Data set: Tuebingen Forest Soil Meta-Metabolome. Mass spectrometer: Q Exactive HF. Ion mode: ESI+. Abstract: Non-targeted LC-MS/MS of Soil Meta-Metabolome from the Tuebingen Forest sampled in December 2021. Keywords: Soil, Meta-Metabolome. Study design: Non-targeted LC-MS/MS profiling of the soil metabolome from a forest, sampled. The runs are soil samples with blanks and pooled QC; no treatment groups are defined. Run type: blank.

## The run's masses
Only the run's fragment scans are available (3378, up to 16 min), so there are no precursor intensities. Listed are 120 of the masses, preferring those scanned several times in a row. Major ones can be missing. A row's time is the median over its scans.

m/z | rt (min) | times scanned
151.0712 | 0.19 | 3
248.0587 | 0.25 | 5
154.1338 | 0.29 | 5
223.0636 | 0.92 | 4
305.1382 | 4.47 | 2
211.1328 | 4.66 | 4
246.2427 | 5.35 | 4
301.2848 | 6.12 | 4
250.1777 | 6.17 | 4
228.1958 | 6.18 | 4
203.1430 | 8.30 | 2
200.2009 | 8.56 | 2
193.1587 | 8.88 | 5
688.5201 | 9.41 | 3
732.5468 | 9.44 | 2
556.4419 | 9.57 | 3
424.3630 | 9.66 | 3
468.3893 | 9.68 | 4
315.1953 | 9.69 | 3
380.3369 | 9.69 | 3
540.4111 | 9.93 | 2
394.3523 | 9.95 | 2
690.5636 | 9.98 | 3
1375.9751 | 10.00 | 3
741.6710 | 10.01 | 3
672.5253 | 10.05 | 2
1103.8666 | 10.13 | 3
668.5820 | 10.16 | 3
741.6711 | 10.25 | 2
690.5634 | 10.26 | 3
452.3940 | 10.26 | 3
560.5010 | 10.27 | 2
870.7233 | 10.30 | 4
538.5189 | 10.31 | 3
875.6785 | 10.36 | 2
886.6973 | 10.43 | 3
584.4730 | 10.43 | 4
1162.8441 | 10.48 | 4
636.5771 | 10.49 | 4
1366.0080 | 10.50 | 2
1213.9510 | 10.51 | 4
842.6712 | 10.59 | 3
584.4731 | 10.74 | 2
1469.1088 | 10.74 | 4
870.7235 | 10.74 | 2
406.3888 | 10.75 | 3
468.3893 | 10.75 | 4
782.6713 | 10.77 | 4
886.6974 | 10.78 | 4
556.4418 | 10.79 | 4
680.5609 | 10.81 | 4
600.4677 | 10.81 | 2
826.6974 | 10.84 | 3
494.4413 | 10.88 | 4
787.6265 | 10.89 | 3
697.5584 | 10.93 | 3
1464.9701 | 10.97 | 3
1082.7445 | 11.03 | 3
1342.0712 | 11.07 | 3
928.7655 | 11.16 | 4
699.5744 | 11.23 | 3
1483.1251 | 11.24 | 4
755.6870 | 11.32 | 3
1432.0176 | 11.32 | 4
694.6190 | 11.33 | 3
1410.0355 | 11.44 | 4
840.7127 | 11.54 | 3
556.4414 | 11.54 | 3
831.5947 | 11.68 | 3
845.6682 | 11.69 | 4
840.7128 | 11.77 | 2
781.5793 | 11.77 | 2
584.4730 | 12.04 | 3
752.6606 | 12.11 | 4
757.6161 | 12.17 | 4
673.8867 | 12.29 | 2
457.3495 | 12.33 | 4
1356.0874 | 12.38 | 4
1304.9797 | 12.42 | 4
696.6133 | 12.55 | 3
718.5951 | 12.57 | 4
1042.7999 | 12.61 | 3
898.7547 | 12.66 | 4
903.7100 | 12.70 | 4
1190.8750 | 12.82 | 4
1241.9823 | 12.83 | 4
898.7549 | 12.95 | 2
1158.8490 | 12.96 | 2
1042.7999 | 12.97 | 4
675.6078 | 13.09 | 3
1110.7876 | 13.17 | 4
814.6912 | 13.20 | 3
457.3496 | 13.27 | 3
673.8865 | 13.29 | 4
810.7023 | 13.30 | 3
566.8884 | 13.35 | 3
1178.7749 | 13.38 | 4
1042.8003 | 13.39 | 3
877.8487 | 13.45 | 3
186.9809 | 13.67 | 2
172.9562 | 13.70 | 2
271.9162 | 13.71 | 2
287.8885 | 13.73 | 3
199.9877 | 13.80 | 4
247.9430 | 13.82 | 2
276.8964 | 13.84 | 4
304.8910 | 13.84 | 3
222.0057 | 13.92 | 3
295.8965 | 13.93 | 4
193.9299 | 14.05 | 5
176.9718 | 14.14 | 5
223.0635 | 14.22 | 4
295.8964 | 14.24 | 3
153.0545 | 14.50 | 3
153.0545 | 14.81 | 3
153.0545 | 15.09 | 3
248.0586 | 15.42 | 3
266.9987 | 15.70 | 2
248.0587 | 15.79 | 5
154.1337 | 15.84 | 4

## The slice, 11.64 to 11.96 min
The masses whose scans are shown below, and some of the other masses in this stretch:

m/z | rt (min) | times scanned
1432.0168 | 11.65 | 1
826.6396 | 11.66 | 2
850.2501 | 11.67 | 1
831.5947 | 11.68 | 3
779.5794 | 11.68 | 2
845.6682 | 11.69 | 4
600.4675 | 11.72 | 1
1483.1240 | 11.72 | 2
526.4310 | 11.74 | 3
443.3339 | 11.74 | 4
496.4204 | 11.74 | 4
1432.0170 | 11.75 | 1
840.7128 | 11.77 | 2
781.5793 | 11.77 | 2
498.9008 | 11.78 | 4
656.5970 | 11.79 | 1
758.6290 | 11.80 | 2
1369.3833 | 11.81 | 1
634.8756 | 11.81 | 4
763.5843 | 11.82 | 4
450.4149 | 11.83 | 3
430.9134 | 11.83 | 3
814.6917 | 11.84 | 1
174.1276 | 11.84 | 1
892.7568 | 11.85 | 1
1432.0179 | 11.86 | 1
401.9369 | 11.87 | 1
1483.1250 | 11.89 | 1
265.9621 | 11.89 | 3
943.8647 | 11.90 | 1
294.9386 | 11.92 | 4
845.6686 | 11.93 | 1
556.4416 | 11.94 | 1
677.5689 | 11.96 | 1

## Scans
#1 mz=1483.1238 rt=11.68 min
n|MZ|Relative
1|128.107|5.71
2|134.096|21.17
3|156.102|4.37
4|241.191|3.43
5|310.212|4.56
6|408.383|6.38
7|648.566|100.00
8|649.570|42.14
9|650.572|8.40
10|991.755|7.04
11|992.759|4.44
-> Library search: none. No formula scored well. Small ions: 134.096 C9H12N+, 128.107 C7H14NO+.

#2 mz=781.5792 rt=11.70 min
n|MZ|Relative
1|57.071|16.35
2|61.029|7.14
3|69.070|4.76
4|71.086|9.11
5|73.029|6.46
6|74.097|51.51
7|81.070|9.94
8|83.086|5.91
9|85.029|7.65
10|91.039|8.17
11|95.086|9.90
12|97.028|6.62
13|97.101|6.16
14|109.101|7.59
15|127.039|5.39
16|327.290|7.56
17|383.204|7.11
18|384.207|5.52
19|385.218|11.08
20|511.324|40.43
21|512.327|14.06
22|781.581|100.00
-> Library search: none. No formula scored well. Small ions: 109.101 C8H13+, 97.101 C7H13+, 97.028 C5H5O2+, 95.086 C7H11+, 91.039 C3H7O3+, 85.029 C4H5O2+, 83.086 C6H11+, 81.070 C6H9+, 74.097 C4H12N+, 73.029 C3H5O2+, 71.086 C5H11+, 69.070 C5H9+.

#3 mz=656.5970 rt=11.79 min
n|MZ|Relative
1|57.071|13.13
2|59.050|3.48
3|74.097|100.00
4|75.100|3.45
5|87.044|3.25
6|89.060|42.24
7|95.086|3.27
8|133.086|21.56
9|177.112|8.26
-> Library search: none. No formula scored well. Small ions: 133.086 C6H13O3+, 89.060 C4H9O2+, 74.097 C4H12N+.

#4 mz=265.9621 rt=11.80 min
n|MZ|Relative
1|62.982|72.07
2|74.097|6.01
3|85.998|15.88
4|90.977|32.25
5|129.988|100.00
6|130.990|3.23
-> Likely inorganic or metal-containing ion.

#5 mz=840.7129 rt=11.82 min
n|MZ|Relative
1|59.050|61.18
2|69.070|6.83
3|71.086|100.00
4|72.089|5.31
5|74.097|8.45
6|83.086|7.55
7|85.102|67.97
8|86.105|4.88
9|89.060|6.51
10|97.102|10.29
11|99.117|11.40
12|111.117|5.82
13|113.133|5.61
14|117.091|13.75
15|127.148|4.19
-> Best ion formula, uncertain: C46H98NO11+. The call may need more than this one scan.
Structure candidates for C46H94O11 [M+NH4]+, most likely first: CCCCCCCCCCCCCCCCOCC(C)OCC(C)OCC(C)OCC(C)OCC(C)OCC(C)OCC(C)OCC(C)OCC(C)OCC(C)O (in silico), p=0.11; other, p=0.89
Fragment ions: 59.050: C3H7O+; 69.070: C5H9+; 71.086: C5H11+; 83.086: C6H11+; 85.102: C6H13+; 97.102: C7H13+; 99.117: C7H15+; 111.117: C8H15+; 113.133: C8H17+; 117.091: C6H13O2+; 127.148: C9H19+

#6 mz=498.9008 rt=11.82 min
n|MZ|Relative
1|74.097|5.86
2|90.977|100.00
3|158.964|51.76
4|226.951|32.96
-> Likely salt cluster ion.

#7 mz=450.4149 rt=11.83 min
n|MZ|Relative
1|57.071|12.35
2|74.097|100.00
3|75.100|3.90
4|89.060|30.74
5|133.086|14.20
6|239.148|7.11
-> Best ion formula, uncertain: C25H56NO5+.
Fragment ions: 57.071: C4H9+

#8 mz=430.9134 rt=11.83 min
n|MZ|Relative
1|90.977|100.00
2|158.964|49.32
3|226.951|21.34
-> Likely salt cluster ion.

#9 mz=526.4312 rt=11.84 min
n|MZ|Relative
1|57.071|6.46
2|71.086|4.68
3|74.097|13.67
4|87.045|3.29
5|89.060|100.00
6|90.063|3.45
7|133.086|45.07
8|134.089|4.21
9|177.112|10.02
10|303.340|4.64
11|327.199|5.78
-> Best ion formula, uncertain: C27H60NO8+. Likely class: Organooxygen compounds.
Structure candidates for C27H56O8 [M+NH4]+, most likely first: CCCCCCCCCCCCCOCCOCCOCCOCCOCCOCCOCCO, p=0.24; CC(C)CCCCCCCCCCOCCOCCOCCOCCOCCOCCOCCO, p=0.03; CCCCCCCCCCCC(C)OCCOCCOCCOCCOCCOCCOCCO (in silico), p=0.03; other, p=0.70
Fragment ions: 57.071: C4H9+; 71.086: C5H11+

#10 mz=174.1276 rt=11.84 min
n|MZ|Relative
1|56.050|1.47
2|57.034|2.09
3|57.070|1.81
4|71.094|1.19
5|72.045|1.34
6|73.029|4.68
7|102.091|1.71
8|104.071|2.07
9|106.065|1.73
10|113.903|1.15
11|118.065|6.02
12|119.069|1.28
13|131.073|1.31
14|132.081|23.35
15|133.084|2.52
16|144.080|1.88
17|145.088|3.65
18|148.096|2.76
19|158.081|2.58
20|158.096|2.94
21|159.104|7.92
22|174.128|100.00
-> Likely formula C12H15N ([M+H]+, ion C12H16N+). A better scan would help confirm this.
Structure candidates for C12H15N [M+H]+, most likely first: 2,2,4-Trimethyl-1,2-dihydroquinoline, CC1=CC(C)(C)Nc2ccccc21, p=0.39; other, p=0.61
Fragment ions: 56.050: C3H6N+; 57.070: C4H9+; 106.065: C7H8N+ (loss of C5H8); 118.065: C8H8N+ (loss of C4H8); 132.081: C9H10N+ (loss of C3H6); 144.080: C10H10N+ (loss of C2H6); 145.088: C10H11N+•; 158.096: C11H12N+ (loss of CH4); 159.104: C11H13N+•; 174.128: C12H16N+ precursor

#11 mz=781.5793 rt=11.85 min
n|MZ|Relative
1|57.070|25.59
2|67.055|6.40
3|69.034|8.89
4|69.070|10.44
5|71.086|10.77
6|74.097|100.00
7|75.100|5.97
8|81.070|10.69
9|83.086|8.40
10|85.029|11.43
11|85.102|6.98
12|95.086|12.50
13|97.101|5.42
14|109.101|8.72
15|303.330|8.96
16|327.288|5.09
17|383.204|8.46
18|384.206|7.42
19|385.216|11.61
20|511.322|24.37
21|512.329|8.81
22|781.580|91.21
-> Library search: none. No formula scored well. Small ions: 109.101 C8H13+, 97.101 C7H13+, 95.086 C7H11+, 85.102 C6H13+, 85.029 C4H5O2+, 83.086 C6H11+, 81.070 C6H9+, 74.097 C4H12N+, 71.086 C5H11+, 69.070 C5H9+, 69.034 C4H5O+, 67.055 C5H7+, 57.070 C4H9+.

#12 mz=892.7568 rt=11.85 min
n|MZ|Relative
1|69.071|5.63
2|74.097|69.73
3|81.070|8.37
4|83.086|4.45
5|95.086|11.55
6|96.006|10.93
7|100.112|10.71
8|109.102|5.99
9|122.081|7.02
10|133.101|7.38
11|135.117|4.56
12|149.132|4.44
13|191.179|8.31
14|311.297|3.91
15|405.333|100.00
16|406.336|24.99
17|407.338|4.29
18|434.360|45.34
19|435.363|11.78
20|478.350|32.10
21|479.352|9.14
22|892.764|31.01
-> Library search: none. No formula scored well. Small ions: 122.081 C4H12NO3+, 109.102 C8H13+, 100.112 C6H14N+, 95.086 C7H11+, 81.070 C6H9+, 74.097 C4H12N+.

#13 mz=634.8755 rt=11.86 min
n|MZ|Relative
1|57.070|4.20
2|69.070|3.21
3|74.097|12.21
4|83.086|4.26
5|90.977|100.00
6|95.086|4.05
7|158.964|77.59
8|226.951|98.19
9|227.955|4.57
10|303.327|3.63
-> Likely salt cluster ion.

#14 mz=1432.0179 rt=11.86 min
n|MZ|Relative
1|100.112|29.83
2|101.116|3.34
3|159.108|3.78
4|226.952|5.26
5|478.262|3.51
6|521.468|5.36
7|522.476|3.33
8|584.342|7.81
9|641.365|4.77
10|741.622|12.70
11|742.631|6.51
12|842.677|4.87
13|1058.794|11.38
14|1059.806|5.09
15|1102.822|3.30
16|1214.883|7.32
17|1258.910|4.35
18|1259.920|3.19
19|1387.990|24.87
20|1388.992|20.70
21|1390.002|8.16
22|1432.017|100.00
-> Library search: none. No formula scored well. Small ions: 100.112 C6H14N+.

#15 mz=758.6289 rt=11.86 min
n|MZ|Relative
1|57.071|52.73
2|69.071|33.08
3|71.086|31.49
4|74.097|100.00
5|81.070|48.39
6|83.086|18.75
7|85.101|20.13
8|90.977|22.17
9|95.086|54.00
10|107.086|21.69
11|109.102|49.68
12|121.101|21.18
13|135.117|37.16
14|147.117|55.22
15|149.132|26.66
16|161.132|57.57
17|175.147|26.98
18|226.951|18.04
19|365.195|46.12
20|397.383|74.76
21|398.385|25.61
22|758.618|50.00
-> Best ion formula, uncertain: C47H84NO6+. Another ion of the same compound would help confirm this.
Fragment ions: 57.071: C4H9+; 69.071: C5H9+; 71.086: C5H11+; 81.070: C6H9+; 83.086: C6H11+; 85.101: C6H13+; 95.086: C7H11+; 107.086: C8H11+; 109.102: C8H13+; 121.101: C9H13+; 135.117: C10H15+; 147.117: C11H15+; 149.132: C11H17+; 161.132: C12H17+; 397.383: C29H49+

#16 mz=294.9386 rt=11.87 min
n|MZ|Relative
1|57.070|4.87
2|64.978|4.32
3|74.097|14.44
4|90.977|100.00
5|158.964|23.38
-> Likely salt cluster ion.

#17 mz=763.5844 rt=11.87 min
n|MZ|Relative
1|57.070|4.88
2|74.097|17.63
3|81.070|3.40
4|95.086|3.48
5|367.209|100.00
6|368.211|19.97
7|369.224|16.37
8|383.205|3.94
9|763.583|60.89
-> Likely formula C47H80O6 ([M+Na]+, ion C47H80NaO6+).

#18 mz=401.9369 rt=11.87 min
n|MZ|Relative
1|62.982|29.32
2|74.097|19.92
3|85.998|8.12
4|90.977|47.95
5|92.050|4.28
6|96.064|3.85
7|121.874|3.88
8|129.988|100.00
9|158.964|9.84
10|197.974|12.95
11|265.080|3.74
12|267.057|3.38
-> Likely inorganic or metal-containing ion.

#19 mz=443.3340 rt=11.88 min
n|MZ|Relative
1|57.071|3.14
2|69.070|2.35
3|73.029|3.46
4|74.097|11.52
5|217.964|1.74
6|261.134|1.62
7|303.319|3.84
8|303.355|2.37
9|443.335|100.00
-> Composition C23H48NaO6+; not identified further. Another ion of the same compound would help confirm this.

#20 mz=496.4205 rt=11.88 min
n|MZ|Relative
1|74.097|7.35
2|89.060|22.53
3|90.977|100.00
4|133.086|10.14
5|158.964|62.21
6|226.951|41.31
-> Best ion formula, uncertain: C26H58NO7+. Much of the strong signal is not assigned to this ion.

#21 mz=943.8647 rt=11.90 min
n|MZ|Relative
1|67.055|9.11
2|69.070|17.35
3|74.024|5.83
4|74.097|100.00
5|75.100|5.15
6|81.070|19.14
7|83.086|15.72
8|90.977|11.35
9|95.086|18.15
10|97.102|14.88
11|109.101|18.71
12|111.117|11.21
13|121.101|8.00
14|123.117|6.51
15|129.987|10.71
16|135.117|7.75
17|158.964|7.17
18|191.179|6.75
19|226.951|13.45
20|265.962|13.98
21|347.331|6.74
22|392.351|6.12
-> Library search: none. No formula scored well. Small ions: 135.117 C10H15+, 123.117 C9H15+, 121.101 C9H13+, 111.117 C8H15+, 109.101 C8H13+, 97.102 C7H13+, 95.086 C7H11+, 83.086 C6H11+, 81.070 C6H9+, 74.097 C4H12N+, 74.024 C2H4NO2+, 69.070 C5H9+, 67.055 C5H7+.

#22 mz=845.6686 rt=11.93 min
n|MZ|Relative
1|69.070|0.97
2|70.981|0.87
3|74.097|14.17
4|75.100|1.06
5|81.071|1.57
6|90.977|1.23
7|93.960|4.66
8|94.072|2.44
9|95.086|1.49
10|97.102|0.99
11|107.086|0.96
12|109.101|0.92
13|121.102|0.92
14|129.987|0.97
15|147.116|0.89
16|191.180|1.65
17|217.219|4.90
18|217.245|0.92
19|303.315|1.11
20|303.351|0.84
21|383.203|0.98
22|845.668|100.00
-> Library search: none. No formula scored well. Small ions: 121.102 C9H13+, 109.101 C8H13+, 107.086 C8H11+, 97.102 C7H13+, 95.086 C7H11+, 81.071 C6H9+, 74.097 C4H12N+, 69.070 C5H9+.

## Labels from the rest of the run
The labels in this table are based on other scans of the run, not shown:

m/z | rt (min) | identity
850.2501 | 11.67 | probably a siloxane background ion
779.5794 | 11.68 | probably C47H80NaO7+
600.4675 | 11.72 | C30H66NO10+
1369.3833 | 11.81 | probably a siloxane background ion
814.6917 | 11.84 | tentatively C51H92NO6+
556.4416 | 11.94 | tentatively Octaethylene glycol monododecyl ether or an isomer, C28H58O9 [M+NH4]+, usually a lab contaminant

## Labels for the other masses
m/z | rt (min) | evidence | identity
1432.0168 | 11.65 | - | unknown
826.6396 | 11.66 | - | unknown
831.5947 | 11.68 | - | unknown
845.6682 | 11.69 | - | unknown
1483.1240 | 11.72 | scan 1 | unknown
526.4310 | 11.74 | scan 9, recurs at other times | tentatively C27H60NO8+ (perhaps background, or a peak's tail)
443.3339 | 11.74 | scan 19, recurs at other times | probably C23H48NaO6+ (perhaps background, or a peak's tail)
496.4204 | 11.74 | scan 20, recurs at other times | tentatively C26H58NO7+ (the spectrum may be mixed) (perhaps background, or a peak's tail)
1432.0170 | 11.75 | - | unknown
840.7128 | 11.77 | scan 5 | tentatively C46H98NO11+
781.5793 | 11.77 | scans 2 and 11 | unknown
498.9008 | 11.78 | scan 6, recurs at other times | probably a salt cluster ion (perhaps background, or a peak's tail)
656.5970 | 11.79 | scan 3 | unknown
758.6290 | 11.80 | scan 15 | tentatively C47H84NO6+
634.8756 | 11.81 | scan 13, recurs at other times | probably a salt cluster ion (perhaps background, or a peak's tail)
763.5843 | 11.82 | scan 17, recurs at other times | probably C47H80O6 [M+Na]+ (perhaps background, or a peak's tail)
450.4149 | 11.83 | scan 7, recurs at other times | tentatively C25H56NO5+ (perhaps background, or a peak's tail)
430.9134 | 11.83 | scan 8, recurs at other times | probably a salt cluster ion (perhaps background, or a peak's tail)
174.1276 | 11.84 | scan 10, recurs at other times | probably C12H15N [M+H]+ (perhaps background, or a peak's tail)
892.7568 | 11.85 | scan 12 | unknown
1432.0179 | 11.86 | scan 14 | unknown
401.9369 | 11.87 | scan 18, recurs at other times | probably an inorganic or metal-containing ion (perhaps background, or a peak's tail)
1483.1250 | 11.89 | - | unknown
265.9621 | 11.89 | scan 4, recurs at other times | probably an inorganic or metal-containing ion (perhaps background, or a peak's tail)
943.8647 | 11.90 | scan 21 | unknown
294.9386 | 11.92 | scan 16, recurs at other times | probably a salt cluster ion (perhaps background, or a peak's tail)
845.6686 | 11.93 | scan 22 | unknown
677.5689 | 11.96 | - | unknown